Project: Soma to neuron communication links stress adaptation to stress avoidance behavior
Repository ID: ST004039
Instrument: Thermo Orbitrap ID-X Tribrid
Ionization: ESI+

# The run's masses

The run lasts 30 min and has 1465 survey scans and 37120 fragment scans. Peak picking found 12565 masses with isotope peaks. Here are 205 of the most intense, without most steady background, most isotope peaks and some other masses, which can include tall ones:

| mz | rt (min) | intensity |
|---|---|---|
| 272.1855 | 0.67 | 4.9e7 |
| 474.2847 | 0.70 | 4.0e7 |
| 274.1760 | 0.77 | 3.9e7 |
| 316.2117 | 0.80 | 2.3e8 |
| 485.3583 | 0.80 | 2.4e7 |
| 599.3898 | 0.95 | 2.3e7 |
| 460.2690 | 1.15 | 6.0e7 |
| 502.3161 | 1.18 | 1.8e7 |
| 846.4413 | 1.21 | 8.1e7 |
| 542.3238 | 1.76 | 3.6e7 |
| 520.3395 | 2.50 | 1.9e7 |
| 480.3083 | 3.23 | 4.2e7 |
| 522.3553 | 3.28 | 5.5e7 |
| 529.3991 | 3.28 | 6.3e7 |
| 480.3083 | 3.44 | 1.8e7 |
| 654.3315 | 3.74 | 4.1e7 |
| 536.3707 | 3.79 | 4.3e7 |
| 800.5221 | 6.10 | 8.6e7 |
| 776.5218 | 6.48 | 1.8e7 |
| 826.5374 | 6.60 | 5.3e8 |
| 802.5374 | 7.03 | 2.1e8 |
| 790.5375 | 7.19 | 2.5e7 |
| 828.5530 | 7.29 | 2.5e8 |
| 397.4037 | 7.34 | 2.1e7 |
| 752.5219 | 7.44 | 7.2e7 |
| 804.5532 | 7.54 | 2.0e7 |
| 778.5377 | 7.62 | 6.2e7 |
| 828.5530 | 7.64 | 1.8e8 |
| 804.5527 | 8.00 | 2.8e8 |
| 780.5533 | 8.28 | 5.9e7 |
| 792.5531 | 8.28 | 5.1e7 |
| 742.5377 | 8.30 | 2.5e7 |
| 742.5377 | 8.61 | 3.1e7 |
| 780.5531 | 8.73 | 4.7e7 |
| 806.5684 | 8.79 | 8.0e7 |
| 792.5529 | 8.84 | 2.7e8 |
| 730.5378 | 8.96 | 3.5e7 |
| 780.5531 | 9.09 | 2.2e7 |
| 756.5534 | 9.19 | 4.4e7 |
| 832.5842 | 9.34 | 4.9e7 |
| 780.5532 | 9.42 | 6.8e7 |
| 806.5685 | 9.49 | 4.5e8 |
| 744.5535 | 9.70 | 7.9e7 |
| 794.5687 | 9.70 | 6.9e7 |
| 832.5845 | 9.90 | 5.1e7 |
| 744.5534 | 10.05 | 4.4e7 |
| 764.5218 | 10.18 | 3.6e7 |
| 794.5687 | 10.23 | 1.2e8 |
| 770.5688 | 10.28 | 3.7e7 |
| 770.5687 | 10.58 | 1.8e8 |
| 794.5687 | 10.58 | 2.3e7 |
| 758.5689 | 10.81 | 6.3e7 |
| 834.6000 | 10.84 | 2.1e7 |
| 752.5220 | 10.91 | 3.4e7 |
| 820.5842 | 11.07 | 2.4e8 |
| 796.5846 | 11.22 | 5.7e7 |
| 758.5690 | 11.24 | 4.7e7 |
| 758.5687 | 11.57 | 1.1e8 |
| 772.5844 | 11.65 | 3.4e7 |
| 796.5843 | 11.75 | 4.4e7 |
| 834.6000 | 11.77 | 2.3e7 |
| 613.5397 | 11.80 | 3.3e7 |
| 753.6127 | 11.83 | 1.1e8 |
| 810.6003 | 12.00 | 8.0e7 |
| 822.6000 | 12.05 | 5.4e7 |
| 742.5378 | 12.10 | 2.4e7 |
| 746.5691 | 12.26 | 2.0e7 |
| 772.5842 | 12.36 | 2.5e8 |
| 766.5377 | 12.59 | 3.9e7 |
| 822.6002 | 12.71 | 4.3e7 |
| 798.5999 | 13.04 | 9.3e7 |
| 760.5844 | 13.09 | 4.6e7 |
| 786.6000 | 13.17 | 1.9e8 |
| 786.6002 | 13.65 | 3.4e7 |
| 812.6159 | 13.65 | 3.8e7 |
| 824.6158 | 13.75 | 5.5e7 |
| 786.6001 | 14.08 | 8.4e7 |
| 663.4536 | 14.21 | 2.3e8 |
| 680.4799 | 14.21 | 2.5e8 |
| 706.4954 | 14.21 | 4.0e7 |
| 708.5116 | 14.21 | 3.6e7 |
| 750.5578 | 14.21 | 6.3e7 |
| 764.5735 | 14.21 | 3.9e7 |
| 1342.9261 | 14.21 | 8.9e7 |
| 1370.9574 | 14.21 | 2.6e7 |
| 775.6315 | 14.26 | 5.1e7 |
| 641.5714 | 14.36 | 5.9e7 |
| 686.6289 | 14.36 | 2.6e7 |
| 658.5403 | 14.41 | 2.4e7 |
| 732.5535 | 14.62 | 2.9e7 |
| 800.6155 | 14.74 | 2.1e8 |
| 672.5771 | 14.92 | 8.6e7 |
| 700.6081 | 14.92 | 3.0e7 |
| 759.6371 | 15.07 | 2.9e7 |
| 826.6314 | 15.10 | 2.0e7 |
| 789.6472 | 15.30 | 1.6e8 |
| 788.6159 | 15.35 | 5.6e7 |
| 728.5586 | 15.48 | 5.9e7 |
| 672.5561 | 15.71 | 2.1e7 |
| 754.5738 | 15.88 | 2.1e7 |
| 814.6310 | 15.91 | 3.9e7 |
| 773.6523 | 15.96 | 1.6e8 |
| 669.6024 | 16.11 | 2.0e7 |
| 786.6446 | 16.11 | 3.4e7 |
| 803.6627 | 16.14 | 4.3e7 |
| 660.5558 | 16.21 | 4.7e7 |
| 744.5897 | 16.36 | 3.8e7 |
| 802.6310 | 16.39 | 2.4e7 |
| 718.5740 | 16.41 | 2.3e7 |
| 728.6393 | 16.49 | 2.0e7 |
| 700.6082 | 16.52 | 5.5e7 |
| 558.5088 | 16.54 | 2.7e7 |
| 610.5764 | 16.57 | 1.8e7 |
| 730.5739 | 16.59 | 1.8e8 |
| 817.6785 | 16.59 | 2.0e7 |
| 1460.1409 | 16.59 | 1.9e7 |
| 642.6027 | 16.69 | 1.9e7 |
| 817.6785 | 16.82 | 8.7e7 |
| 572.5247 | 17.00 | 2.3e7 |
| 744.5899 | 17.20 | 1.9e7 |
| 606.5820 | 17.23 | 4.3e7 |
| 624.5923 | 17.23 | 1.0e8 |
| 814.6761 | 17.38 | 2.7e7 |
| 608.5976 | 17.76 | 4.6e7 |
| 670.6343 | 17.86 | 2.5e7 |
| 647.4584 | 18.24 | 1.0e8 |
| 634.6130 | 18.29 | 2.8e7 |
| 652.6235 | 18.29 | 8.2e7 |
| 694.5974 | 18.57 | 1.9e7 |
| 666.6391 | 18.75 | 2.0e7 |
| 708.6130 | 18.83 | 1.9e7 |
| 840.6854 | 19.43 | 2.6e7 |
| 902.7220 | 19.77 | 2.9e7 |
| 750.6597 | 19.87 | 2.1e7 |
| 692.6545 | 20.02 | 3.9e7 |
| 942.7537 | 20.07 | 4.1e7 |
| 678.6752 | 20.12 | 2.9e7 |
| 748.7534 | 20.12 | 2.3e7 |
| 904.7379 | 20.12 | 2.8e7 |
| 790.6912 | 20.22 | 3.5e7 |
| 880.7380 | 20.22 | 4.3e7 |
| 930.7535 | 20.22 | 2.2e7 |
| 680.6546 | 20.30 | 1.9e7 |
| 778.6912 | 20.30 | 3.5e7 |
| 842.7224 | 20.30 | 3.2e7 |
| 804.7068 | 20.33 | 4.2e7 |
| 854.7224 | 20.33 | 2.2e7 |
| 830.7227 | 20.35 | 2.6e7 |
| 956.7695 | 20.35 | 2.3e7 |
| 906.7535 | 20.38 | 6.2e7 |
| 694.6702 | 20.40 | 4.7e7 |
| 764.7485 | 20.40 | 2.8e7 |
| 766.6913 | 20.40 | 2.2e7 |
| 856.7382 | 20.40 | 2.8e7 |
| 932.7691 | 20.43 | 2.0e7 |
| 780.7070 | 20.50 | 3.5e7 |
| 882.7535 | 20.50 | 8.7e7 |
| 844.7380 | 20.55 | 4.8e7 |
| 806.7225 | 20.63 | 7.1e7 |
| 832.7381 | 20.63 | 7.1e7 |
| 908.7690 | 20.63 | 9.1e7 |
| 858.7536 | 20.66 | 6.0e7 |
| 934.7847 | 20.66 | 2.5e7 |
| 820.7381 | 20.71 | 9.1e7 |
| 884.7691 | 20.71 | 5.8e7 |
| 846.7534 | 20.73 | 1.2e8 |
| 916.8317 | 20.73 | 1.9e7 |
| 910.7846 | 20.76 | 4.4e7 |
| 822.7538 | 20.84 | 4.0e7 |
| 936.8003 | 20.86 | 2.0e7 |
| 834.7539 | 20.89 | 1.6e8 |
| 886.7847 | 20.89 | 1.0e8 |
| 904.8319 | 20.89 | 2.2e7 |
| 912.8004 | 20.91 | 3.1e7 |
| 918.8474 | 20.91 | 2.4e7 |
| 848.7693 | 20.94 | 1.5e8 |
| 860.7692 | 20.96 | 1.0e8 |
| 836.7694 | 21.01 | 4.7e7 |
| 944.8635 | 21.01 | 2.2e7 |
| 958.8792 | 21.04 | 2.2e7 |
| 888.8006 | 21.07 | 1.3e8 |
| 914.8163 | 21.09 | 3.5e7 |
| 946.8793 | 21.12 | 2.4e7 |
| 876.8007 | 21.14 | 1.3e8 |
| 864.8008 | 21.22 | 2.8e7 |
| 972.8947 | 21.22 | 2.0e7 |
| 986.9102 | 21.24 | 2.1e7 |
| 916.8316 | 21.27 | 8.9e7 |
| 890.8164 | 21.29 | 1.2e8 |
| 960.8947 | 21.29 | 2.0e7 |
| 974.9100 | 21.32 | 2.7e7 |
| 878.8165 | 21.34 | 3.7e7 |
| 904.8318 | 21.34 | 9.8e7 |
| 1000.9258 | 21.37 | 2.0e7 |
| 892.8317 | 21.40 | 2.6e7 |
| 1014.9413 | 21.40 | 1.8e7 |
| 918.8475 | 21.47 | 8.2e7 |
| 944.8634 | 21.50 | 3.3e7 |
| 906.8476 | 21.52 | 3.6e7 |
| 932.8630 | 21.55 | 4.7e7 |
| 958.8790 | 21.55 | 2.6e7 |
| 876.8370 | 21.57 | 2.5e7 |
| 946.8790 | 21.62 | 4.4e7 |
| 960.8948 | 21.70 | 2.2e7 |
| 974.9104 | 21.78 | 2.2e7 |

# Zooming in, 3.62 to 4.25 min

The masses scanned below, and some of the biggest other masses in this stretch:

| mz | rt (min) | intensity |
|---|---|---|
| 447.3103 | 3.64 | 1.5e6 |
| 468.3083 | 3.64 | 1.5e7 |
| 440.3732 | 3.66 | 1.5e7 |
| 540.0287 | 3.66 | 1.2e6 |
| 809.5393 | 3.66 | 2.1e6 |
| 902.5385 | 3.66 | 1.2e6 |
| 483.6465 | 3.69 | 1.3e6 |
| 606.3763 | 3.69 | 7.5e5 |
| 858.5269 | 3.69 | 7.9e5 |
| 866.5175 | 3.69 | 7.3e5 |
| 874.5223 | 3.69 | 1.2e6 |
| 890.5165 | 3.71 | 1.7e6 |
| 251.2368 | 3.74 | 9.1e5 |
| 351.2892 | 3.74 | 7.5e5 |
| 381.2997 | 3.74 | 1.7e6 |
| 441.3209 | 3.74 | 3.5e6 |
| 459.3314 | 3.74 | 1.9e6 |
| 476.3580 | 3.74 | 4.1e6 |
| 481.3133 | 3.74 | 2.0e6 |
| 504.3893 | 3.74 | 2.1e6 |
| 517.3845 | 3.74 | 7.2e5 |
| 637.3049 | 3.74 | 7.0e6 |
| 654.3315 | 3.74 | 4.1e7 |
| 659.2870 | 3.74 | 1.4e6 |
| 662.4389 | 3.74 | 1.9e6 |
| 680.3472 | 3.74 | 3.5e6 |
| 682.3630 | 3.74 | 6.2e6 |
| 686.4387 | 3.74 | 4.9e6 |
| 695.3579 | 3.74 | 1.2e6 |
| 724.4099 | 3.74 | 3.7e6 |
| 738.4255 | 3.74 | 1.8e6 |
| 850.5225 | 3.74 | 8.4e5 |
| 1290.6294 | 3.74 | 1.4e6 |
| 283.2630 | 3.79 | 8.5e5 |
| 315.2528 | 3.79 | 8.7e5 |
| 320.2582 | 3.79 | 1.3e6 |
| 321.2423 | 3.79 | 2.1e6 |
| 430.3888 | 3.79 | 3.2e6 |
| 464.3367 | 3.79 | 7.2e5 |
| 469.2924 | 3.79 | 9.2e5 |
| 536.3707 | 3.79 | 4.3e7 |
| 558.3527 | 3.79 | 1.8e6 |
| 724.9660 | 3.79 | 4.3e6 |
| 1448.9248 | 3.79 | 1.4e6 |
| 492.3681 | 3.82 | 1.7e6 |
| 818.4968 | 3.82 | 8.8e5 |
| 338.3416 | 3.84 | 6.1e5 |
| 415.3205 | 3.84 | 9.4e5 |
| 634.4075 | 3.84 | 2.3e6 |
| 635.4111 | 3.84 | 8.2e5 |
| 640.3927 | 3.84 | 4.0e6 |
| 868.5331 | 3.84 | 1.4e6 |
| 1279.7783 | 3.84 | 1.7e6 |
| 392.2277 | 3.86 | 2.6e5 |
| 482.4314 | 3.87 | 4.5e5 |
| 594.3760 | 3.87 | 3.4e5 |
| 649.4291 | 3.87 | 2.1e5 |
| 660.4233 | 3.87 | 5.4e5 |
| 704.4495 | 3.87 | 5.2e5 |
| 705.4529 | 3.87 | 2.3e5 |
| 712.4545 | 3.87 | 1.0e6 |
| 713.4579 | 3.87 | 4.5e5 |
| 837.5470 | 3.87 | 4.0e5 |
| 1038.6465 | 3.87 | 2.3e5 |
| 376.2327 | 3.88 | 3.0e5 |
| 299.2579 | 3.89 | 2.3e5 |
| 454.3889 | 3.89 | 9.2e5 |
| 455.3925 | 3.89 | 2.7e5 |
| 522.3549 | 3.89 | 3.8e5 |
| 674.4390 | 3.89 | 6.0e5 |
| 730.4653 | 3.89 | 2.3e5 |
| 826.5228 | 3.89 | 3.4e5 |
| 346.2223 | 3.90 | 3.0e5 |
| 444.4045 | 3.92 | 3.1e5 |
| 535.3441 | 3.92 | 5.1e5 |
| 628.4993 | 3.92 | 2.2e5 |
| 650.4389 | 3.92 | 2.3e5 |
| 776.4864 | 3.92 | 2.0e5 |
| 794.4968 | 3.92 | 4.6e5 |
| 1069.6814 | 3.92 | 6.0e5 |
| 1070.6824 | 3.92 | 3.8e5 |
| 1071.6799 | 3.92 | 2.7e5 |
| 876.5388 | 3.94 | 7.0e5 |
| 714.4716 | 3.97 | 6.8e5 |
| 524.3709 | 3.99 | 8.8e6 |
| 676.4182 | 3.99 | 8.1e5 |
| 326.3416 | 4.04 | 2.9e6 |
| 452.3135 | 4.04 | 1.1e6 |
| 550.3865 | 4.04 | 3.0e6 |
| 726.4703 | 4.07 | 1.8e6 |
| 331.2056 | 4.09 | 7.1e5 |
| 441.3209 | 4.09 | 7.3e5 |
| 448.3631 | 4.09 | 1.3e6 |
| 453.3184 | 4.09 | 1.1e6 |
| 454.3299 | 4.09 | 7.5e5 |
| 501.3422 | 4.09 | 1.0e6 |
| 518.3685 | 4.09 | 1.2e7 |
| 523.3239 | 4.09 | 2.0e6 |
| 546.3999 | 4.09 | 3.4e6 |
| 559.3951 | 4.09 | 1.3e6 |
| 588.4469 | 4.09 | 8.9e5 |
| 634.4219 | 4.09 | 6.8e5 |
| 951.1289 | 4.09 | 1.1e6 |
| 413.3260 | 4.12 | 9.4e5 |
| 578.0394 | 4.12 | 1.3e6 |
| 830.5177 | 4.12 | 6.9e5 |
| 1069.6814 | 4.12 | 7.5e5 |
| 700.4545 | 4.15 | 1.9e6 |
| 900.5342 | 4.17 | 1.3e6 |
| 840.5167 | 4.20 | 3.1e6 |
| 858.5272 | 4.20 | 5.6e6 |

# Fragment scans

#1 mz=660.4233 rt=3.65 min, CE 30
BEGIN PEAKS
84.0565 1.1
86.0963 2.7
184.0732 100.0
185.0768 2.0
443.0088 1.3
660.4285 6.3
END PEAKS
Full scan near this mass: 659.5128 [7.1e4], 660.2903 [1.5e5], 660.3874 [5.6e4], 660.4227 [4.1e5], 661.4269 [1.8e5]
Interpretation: A weak lead: PS 28:1, C34H64NO10P, [M+H-H2O]+. This scan alone may not settle the call.
Peak formulas, by exact mass: 660.4285: C34H63NO9P+ precursor; 184.0732: C5H15NO4P+

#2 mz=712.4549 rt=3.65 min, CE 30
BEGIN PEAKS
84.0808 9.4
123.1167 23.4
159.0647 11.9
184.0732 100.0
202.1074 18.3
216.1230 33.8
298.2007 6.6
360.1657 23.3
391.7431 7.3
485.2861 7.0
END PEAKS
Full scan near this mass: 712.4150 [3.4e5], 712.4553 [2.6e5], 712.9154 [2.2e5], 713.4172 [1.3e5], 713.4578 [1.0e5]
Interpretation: A weak lead: PS O-32:5, C38H66NO9P, [M+H]+. The spectrum may be mixed.
Peak formulas, by exact mass: 485.2861: C22H46O9P+; 298.2007: C16H28NO4+; 216.1230: C10H18NO4+; 202.1074: C9H16NO4+; 184.0732: C5H15NO4P+; 159.0647: C7H11O4+; 123.1167: C9H15+; 84.0808: C5H10N+

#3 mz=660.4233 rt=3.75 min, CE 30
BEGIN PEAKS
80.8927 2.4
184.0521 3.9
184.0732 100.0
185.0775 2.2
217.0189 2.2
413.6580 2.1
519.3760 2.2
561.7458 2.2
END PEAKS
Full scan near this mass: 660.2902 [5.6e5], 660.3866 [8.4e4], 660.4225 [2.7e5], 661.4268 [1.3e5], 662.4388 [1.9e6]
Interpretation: A weak lead: PS O-28:3, C34H62NO9P, [M+H]+. The spectrum may be mixed.
Peak formulas, by exact mass: 184.0732: C5H15NO4P+

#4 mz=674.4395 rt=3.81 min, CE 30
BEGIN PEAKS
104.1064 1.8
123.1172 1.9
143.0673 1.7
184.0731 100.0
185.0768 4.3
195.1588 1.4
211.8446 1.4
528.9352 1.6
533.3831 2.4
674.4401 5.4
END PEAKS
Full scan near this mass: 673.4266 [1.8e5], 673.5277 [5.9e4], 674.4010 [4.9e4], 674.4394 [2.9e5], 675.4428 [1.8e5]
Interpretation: Tentative composition C35H65NO9P+. Class: Glycerophospholipids.
Peak formulas, by exact mass: 674.4401: C35H65NO9P+ precursor; 184.0731: C5H15NO4P+

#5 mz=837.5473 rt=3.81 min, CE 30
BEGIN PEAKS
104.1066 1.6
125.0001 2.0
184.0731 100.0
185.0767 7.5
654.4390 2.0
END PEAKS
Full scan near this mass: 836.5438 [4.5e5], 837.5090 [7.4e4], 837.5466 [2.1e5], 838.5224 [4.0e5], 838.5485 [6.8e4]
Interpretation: [M+H]+ of C46H78NO10P; a weak lead is CCCc1oc(CCCCCCCCC(=O)OCC(COP(=O)([O-])OCC[N+](C)(C)C)OC(=O)CCCC=CCC=CCC=CCC=CCCCCCO)c(C)c1C or something close to it. Class: Glycerophospholipids. What was isolated is the M+1 isotope of that ion.

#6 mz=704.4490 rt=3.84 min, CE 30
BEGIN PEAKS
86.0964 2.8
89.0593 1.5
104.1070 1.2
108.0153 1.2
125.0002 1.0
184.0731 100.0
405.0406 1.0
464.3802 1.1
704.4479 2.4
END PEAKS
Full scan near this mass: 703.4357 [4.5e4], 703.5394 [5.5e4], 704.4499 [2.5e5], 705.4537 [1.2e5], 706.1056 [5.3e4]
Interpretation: A weak lead: PC 28:3;O2, C36H66NO10P, [M+H]+.
Peak formulas, by exact mass: 704.4479: C36H67NO10P+ precursor; 184.0731: C5H15NO4P+

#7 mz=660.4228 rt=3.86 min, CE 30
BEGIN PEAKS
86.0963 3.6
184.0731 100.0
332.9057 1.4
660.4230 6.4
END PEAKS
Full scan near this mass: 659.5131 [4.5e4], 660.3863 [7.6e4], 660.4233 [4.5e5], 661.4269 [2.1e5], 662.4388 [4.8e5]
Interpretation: A weak lead: PS O-28:3, C34H62NO9P, [M+H]+. This scan alone may not settle the call.
Peak formulas, by exact mass: 660.4230: C34H63NO9P+ precursor; 184.0731: C5H15NO4P+

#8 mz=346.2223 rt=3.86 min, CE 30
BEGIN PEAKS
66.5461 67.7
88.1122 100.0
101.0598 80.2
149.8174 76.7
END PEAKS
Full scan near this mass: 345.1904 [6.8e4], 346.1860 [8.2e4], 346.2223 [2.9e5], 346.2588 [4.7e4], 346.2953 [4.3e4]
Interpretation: Tentative composition C17H32NO6+.
Peak formulas, by exact mass: 101.0598: C5H9O2+; 88.1122: C5H14N+

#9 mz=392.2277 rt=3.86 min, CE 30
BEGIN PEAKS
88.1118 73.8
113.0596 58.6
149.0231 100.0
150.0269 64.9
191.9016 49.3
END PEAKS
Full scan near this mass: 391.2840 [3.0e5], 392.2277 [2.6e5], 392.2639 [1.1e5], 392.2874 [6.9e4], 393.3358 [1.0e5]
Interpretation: Tentative composition C18H34NO8+. This scan alone may not settle the call.
Peak formulas, by exact mass: 149.0231: C8H5O3+; 113.0596: C6H9O2+; 88.1118: C5H14N+

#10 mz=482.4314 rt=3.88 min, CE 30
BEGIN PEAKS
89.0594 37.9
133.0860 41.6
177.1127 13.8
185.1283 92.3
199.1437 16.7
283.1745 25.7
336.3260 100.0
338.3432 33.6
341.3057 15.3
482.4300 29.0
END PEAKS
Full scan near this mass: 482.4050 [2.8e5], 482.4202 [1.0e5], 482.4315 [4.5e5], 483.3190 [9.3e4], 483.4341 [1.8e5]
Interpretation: By mass alone: 133.0860 C6H13O3+, 89.0594 C4H9O2+. Possible markers: 133.0860 (polyethylene glycol unit), 89.0594 (polyethylene glycol unit). The spectrum may be mixed.

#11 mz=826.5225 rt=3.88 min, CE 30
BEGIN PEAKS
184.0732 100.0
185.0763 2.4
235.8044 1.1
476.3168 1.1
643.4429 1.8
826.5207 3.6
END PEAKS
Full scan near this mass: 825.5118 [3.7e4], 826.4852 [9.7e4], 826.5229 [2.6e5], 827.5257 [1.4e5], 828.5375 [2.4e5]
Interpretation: Tentative composition C44H77NO11P+.
Peak formulas, by exact mass: 826.5207: C44H77NO11P+ precursor; 184.0732: C5H15NO4P+

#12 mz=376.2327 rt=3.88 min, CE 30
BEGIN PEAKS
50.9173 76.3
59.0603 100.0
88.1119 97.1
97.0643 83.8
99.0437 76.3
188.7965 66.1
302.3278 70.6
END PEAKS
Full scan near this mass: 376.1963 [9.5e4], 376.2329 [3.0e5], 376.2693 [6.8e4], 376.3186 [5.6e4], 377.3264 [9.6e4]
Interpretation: Tentative composition C18H34NO7+. This scan alone may not settle the call. The spectrum may be mixed.

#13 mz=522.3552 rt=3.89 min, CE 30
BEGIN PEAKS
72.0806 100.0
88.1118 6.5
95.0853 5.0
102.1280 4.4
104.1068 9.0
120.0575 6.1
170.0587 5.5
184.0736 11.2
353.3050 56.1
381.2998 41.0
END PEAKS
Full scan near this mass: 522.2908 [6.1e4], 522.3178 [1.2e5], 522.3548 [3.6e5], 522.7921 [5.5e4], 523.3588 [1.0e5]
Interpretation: Tentative composition C26H53NO7P+.
Peak formulas, by exact mass: 381.2998: C23H41O4+; 353.3050: C22H41O3+ loss of C4H12NO4P; 184.0736: C5H15NO4P+; 170.0587: C11H8NO+; 104.1068: C5H14NO+; 102.1280: C6H16N+; 95.0853: C7H11+; 88.1118: C5H14N+; 72.0806: C4H10N+

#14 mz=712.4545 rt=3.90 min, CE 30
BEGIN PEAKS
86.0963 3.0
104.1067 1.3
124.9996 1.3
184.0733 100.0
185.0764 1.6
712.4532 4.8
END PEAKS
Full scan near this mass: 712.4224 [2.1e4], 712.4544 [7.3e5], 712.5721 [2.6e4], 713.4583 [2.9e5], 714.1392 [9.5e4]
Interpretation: Tentative composition C38H67NO9P+.
Peak formulas, by exact mass: 712.4532: C38H67NO9P+ precursor; 184.0733: C5H15NO4P+

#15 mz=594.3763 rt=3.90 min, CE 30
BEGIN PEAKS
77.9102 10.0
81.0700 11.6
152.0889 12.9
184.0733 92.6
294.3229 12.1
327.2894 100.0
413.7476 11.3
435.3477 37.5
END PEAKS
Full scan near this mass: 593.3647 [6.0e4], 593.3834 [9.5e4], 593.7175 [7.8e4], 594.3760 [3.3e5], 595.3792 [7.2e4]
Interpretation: C29H57NO9P+; most likely C29H56NO9P as [M+H]+. No structure assigned.
Peak formulas, by exact mass: 327.2894: C20H39O3+; 184.0733: C5H15NO4P+; 81.0700: C6H9+

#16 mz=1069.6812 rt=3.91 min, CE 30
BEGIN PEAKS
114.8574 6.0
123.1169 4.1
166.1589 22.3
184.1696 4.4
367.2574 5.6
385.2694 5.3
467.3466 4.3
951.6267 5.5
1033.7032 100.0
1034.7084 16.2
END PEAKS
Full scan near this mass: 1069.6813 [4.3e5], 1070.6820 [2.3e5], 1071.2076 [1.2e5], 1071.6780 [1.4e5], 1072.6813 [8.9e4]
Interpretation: Mass differences fit HCl to 1033.7032. By mass alone: 166.1589 C11H20N+.

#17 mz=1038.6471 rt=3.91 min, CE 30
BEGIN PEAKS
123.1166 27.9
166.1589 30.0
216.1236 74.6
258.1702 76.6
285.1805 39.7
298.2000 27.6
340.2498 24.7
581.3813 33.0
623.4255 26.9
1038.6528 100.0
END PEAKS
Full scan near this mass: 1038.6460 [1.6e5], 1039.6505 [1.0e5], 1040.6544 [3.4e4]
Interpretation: By mass alone: 166.1589 C11H20N+, 123.1166 C9H15+.

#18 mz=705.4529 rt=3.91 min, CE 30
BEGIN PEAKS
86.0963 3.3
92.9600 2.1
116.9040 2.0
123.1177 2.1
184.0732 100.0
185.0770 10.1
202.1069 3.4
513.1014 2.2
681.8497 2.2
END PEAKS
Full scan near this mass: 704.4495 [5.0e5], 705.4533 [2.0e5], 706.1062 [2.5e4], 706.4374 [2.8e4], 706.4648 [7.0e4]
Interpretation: Likely the lipid PS 30:2 (C36H66NO10P, [M+H]+). What was isolated is the M+1 isotope of that ion.

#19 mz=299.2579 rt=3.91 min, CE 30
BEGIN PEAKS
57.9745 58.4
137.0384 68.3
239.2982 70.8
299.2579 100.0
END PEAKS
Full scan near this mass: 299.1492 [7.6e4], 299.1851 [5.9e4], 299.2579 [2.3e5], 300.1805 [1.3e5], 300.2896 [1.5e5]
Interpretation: Tentative composition C18H35O3+. This scan alone may not settle the call.

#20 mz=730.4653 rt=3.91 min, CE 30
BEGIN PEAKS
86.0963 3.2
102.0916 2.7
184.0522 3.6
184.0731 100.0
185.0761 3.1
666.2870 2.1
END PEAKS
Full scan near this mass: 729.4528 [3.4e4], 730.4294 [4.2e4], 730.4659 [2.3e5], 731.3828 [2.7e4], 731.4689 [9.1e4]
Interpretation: C38H69NO10P+; most likely C38H68NO10P as [M+H]+. No structure assigned. Class: Glycerophospholipids.
Peak formulas, by exact mass: 184.0731: C5H15NO4P+

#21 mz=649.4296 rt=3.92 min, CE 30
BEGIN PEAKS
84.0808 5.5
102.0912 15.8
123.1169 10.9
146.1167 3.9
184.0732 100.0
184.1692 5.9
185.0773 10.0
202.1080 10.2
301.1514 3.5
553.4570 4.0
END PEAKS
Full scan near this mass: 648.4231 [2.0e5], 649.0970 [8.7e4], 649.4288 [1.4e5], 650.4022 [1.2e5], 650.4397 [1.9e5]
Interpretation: By mass alone: 123.1169 C9H15+, 102.0912 C5H12NO+, 84.0808 C5H10N+. The spectrum may be mixed.

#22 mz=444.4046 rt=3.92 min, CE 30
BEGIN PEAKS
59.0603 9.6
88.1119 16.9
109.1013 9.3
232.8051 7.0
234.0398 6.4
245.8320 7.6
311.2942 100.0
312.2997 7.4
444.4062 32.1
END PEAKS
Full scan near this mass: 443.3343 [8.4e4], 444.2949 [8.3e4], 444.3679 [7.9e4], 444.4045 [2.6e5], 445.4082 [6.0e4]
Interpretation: Tentative composition C26H54NO4+. The spectrum may be mixed.
Possible structures for C26H54NO4 [M]+ (probability): ethyl-bis(2-hydroxyethyl)-(2-octadecanoyloxyethyl)azanium, CCCCCCCCCCCCCCCCCC(=O)OCC[N+](CC)(CCO)CCO 6%; CCCCCCCCCCCCCCCCCC(=O)OCC[N+](C)(C)CCOCCO (in silico) 4%; none of these 90%
Peak formulas, by exact mass: 444.4062: C26H54NO4+ precursor; 311.2942: C20H39O2+ loss of C6H15NO2; 109.1013: C8H13+; 88.1119: C5H14N+

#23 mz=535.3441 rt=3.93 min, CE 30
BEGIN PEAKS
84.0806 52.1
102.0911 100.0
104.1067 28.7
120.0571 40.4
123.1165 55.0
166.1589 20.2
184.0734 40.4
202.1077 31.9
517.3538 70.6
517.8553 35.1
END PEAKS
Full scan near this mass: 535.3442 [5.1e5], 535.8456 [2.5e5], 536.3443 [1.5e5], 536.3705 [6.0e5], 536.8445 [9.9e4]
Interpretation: By mass alone: 166.1589 C11H20N+, 123.1165 C9H15+, 104.1067 C5H14NO+, 102.0911 C5H12NO+, 84.0806 C5H10N+. Possible markers: 104.1067 (choline), 84.0806 (lysine or pipecolate immonium).

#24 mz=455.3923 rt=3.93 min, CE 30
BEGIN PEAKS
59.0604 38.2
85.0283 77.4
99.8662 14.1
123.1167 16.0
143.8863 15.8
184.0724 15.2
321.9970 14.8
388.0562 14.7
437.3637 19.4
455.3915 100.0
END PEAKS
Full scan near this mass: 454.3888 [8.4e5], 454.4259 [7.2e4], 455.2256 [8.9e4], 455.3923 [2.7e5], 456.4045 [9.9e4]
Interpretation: Composition C27H52NO4+; not identified further. What was isolated is the M+1 isotope of that ion.

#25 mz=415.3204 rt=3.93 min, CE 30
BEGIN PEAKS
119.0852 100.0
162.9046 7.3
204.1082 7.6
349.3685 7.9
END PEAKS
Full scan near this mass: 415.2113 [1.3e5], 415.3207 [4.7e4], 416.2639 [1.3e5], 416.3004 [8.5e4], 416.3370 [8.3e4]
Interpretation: Tentative composition C27H43O3+. The spectrum may be mixed.
Peak formulas, by exact mass: 119.0852: C9H11+

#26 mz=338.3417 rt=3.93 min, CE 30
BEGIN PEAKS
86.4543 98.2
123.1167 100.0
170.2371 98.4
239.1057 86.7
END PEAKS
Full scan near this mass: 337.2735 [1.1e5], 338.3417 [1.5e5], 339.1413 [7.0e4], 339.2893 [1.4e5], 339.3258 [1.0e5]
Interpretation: Composition C22H44NO+; not identified further. This scan alone may not settle the call. Some main peaks are unassigned, so the spectrum may be mixed.

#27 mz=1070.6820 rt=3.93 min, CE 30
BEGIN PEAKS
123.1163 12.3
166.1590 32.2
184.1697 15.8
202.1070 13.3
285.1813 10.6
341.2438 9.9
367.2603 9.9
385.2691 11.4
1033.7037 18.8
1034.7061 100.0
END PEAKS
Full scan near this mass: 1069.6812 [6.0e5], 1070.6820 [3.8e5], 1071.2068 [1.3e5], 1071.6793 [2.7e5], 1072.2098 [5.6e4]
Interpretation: By mass alone: 166.1590 C11H20N+, 123.1163 C9H15+.

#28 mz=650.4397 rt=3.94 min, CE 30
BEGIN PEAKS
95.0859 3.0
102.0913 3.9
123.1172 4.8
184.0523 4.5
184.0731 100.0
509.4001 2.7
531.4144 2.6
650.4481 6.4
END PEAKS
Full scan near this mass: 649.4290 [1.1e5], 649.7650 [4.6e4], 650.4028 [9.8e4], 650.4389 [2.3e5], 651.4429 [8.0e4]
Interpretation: A weak lead: PC 25:1;O, C33H64NO9P, [M+H]+.
Peak formulas, by exact mass: 184.0731: C5H15NO4P+; 123.1172: C9H15+

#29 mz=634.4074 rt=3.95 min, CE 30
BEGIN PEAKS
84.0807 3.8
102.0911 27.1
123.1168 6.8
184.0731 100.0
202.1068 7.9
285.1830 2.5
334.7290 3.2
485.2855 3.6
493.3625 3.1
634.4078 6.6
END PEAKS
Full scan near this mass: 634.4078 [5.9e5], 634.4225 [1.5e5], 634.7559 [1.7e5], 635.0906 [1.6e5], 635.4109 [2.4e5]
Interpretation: C32H61NO9P+; most likely C32H60NO9P as [M+H]+. No structure assigned.
Peak formulas, by exact mass: 634.4078: C32H61NO9P+ precursor; 202.1068: C9H16NO4+; 184.0731: C5H15NO4P+; 123.1168: C9H15+; 102.0911: C5H12NO+

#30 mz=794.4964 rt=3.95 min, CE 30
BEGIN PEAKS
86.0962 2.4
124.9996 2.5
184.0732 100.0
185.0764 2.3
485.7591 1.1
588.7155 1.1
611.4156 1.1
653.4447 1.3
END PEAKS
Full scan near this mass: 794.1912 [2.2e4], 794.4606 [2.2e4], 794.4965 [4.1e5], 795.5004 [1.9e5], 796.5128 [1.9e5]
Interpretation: Likely the lipid PS 37:6 (C43H72NO10P, [M+H]+).
Peak formulas, by exact mass: 184.0732: C5H15NO4P+

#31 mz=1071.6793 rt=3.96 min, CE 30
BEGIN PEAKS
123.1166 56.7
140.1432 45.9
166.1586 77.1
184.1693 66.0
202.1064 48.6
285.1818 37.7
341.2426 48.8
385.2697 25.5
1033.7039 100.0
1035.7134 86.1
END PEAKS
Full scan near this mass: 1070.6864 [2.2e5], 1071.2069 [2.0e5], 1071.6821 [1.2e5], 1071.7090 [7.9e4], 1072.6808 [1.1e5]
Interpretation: By mass alone: 166.1586 C11H20N+, 140.1432 C9H18N+, 123.1166 C9H15+. The spectrum may be mixed.

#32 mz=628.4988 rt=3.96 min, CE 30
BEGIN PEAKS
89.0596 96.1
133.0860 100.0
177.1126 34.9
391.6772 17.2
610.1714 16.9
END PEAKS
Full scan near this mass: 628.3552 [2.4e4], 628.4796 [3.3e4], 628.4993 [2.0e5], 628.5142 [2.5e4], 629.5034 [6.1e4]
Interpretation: [M+NH4]+ of C32H66O10; a weak lead is CCCCCCCCCCCCCCOCCOCCOCCOCCOCCOCCOCCOCCOCCO or something close to it. Class: Organooxygen compounds.
Possible structures for C32H66O10 [M+NH4]+ (probability): CCCCCCCCCCCCCCOCCOCCOCCOCCOCCOCCOCCOCCOCCO 41%; CCCCCCCCOCCOCCOCCOCCOCCOCCOCCOCCOCCOCCCCCC 4%; CCCCCCCOCCOCCOCCOCCOCCOCCOCCOCCOCCOCCCCCCC 4%; none of these 51%
Peak formulas, by exact mass: 177.1126: C8H17O4+; 133.0860: C6H13O3+; 89.0596: C4H9O2+

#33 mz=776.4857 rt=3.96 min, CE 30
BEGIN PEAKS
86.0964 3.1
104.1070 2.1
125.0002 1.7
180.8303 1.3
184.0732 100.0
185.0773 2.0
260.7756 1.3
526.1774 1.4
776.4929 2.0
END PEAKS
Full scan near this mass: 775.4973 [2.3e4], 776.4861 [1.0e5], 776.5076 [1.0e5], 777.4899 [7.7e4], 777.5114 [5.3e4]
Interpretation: Tentative composition C43H71NO9P+. This ion alone may not settle the call. The spectrum may be mixed.
Peak formulas, by exact mass: 776.4929: C43H71NO9P+ precursor; 184.0732: C5H15NO4P+

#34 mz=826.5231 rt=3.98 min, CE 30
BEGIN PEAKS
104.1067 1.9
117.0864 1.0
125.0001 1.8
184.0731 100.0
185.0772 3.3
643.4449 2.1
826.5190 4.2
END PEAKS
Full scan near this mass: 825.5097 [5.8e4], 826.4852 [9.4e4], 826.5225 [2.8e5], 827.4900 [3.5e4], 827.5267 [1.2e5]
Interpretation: Tentative composition C44H77NO11P+.
Peak formulas, by exact mass: 826.5190: C44H77NO11P+ precursor; 184.0731: C5H15NO4P+

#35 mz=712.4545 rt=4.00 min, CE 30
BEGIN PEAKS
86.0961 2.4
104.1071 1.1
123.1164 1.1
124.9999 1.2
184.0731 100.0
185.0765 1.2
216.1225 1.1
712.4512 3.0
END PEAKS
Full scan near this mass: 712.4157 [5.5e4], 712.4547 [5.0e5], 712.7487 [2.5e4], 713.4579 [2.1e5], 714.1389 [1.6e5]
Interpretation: Tentative composition C38H67NO9P+.
Peak formulas, by exact mass: 712.4512: C38H67NO9P+ precursor; 184.0731: C5H15NO4P+

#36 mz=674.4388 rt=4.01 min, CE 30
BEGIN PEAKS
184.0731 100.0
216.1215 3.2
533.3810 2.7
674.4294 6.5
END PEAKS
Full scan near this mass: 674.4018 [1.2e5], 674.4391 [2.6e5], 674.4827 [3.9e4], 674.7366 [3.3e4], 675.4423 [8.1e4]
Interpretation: A weak lead: PS O-29:3, C35H64NO9P, [M+H]+.
Peak formulas, by exact mass: 184.0731: C5H15NO4P+

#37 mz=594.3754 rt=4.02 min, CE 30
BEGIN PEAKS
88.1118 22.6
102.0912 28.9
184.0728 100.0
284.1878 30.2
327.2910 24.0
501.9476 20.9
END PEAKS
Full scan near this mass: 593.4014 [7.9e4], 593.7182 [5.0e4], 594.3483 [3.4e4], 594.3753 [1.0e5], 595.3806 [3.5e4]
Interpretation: A weak lead: PS O-23:1, C29H56NO9P, [M+H]+. This scan alone may not settle the call. The spectrum may be mixed.
Peak formulas, by exact mass: 184.0728: C5H15NO4P+; 102.0912: C5H12NO+; 88.1118: C5H14N+

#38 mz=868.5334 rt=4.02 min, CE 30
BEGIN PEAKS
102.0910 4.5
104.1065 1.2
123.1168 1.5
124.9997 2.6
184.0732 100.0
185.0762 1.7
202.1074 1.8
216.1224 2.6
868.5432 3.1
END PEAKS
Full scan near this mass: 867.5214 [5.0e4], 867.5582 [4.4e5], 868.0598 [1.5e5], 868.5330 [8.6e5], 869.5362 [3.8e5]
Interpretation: Tentative composition C46H79NO12P+.
Peak formulas, by exact mass: 184.0732: C5H15NO4P+; 102.0910: C5H12NO+

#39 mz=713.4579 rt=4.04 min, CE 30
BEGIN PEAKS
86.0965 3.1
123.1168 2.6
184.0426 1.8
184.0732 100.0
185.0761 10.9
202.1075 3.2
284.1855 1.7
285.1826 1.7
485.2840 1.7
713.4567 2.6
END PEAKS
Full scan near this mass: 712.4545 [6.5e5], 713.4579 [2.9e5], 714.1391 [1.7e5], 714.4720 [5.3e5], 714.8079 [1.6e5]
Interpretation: A weak lead: PS 32:3, C38H68NO10P, [M+H-H2O]+. What was isolated is the M+1 isotope of that ion.

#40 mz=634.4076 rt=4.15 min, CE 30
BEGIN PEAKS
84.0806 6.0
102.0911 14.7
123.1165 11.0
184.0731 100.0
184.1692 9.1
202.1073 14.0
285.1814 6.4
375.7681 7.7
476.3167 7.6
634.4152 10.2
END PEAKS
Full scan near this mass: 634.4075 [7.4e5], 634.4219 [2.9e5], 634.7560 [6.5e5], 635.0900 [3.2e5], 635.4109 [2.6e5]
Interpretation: C32H61NO9P+; most likely C32H60NO9P as [M+H]+. No structure assigned. Class: Glycerophospholipids. The spectrum may be mixed.
Peak formulas, by exact mass: 285.1814: C12H30O5P+; 202.1073: C9H16NO4+; 184.1692: C11H22NO+; 184.0731: C5H15NO4P+; 123.1165: C9H15+; 102.0911: C5H12NO+; 84.0806: C5H10N+

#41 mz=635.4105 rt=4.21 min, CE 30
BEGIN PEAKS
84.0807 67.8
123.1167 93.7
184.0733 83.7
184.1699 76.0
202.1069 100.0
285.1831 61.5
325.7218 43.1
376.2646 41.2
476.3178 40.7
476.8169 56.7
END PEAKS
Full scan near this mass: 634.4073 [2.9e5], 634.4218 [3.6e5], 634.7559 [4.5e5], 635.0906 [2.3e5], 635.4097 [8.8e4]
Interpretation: Tentative composition C32H61NO9P+. What was isolated is the M+1 isotope of that ion. The spectrum may be mixed.

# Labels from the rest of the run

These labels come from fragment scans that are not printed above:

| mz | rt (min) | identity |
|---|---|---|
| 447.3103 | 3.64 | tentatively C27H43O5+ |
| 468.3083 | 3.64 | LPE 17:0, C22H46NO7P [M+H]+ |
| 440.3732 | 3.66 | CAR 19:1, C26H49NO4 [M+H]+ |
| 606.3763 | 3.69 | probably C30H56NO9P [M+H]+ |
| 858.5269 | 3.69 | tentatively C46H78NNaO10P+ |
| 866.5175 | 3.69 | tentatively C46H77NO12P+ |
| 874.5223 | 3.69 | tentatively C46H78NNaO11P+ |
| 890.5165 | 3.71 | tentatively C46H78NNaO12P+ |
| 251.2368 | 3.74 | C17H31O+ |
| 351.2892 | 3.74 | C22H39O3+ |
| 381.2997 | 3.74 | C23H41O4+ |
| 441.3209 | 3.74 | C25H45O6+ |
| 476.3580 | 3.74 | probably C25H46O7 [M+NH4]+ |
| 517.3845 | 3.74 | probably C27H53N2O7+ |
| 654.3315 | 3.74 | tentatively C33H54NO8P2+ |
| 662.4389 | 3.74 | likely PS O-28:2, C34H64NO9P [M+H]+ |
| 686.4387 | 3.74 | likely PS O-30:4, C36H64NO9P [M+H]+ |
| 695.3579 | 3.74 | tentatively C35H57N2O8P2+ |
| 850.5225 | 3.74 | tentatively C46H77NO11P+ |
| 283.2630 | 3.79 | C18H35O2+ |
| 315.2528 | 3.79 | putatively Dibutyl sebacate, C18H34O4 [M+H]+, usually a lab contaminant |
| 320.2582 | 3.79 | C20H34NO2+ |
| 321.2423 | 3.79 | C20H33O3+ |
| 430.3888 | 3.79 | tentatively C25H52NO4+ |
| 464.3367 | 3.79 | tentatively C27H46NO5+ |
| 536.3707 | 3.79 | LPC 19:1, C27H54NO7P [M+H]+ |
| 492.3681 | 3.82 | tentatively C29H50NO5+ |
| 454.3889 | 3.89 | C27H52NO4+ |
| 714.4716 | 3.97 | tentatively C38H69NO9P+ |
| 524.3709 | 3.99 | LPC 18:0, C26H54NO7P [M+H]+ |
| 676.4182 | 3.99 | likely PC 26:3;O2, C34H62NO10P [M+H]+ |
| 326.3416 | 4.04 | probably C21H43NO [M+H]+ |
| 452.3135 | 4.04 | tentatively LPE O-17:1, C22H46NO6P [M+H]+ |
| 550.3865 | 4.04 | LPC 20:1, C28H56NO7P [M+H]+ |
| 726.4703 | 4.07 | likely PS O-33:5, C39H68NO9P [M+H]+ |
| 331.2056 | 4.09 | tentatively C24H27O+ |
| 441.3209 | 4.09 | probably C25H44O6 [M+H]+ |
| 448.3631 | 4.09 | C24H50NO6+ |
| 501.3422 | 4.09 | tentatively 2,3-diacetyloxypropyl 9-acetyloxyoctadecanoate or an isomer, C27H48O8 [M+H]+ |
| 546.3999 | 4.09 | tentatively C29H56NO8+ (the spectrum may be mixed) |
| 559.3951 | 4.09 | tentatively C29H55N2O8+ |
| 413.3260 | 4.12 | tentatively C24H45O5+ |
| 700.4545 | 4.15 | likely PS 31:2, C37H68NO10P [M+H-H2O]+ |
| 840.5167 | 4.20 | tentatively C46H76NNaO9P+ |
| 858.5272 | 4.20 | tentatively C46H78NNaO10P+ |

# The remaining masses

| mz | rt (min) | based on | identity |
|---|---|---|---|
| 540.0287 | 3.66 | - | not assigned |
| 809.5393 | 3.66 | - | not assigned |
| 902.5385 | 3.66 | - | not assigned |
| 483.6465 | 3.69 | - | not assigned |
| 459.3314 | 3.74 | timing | probably [M+H]+ of the molecule that gives 476.3580 (C25H46O7) |
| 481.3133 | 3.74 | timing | probably [M+Na]+ of the molecule that gives 476.3580 (C25H46O7) |
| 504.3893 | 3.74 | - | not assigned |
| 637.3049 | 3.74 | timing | probably [M+H]+ of the molecule that gives 654.3315 (tentatively C33H50O8P2) |
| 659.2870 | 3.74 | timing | probably [M+Na]+ of the molecule that gives 654.3315 (tentatively C33H50O8P2) |
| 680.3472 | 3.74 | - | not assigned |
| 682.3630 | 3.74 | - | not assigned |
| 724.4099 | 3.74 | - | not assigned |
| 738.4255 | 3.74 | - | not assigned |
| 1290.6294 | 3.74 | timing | probably [2M+NH4]+ of the molecule that gives 654.3315 (tentatively C33H50O8P2) |
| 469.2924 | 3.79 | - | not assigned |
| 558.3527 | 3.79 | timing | probably [M+Na]+ of the molecule that gives 536.3707 (LPC 19:1) |
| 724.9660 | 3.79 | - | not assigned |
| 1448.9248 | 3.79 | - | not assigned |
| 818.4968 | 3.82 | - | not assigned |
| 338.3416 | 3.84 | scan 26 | probably C22H44NO+ (the spectrum may be mixed) |
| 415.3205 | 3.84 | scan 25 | tentatively C27H43O3+ (the spectrum may be mixed) |
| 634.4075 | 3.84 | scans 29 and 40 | probably C32H60NO9P [M+H]+ |
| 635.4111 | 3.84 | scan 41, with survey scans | probably an isotope peak of 634.4075 |
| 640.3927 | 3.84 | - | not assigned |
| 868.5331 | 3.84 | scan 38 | tentatively C46H79NO12P+ |
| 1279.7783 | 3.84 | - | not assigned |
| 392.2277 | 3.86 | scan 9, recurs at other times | tentatively C18H34NO8+ (perhaps background, or a peak's tail) |
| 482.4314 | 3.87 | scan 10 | not assigned |
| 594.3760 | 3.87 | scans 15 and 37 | tentatively PS O-23:1, C29H56NO9P [M+H]+ (the spectrum may be mixed) |
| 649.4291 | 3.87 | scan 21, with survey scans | probably an isotope peak of 649.0970 |
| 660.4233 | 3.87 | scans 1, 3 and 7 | tentatively PS 28:1, C34H64NO10P [M+H-H2O]+ |
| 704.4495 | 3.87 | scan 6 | tentatively PC 28:3;O2, C36H66NO10P [M+H]+ |
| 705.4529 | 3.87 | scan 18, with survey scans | probably an isotope peak of 704.4495 |
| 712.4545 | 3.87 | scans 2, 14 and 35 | tentatively PS O-32:5, C38H66NO9P [M+H]+ (the spectrum may be mixed) |
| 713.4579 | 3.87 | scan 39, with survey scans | probably an isotope peak of 712.4545 |
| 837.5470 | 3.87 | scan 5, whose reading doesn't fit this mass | not assigned |
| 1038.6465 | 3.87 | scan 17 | not assigned |
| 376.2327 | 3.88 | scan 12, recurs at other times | tentatively C18H34NO7+ (the spectrum may be mixed) (perhaps background, or a peak's tail) |
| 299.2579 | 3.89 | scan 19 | tentatively C18H35O3+ |
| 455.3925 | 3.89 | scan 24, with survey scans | probably an isotope peak of 454.3889 |
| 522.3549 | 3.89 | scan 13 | tentatively C26H53NO7P+ |
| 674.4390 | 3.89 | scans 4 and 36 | tentatively PS O-29:3, C35H64NO9P [M+H]+ |
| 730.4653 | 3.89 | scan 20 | probably C38H68NO10P [M+H]+ |
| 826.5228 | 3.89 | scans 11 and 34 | tentatively C44H77NO11P+ |
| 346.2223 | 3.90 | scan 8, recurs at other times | tentatively C17H32NO6+ (perhaps background, or a peak's tail) |
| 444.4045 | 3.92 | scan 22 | tentatively C26H54NO4+ (the spectrum may be mixed) |
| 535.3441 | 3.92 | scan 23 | not assigned |
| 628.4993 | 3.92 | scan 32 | tentatively CCCCCCCCCCCCCCOCCOCCOCCOCCOCCOCCOCCOCCOCCO or an isomer, C32H66O10 [M+NH4]+, usually a lab contaminant |
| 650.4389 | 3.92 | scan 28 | tentatively PC 25:1;O, C33H64NO9P [M+H]+ |
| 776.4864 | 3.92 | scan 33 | tentatively C43H71NO9P+ (the spectrum may be mixed) |
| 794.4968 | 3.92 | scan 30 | likely PS 37:6, C43H72NO10P [M+H]+ |
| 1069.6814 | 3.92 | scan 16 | not assigned |
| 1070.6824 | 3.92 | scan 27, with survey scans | probably an isotope peak of 1069.6814 |
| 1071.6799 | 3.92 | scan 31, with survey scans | probably an isotope peak of 1069.6814 |
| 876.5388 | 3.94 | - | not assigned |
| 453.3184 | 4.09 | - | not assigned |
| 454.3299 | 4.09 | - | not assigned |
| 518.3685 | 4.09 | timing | probably [M+NH4]+ of the molecule that gives 501.3422 (C27H48O8) |
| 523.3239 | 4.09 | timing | probably [M+Na]+ of the molecule that gives 501.3422 (C27H48O8) |
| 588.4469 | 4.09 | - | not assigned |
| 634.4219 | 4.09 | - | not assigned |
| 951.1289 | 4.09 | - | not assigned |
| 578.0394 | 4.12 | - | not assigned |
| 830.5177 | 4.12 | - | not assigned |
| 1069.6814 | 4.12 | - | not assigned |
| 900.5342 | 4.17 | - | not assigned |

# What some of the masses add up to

- At 3.74 min, 3 masses probably come from one molecule, C25H46O7: 476.3580 [M+NH4]+, 459.3314 [M+H]+ and 481.3133 [M+Na]+.
- At 3.74 min, 4 masses probably come from one molecule, C33H50O8P2: 654.3315 [M+NH4]+, 637.3049 [M+H]+, 659.2870 [M+Na]+ and 1290.6294 [2M+NH4]+.
- At 3.79 min, 2 masses probably come from one molecule, LPC 19:1 (C27H54NO7P): 536.3707 [M+H]+ and 558.3527 [M+Na]+.
- At 4.09 min, 3 masses probably come from one molecule, tentatively 2,3-diacetyloxypropyl 9-acetyloxyoctadecanoate or an isomer (C27H48O8): 501.3422 [M+H]+, 523.3239 [M+Na]+ and 518.3685 [M+NH4]+.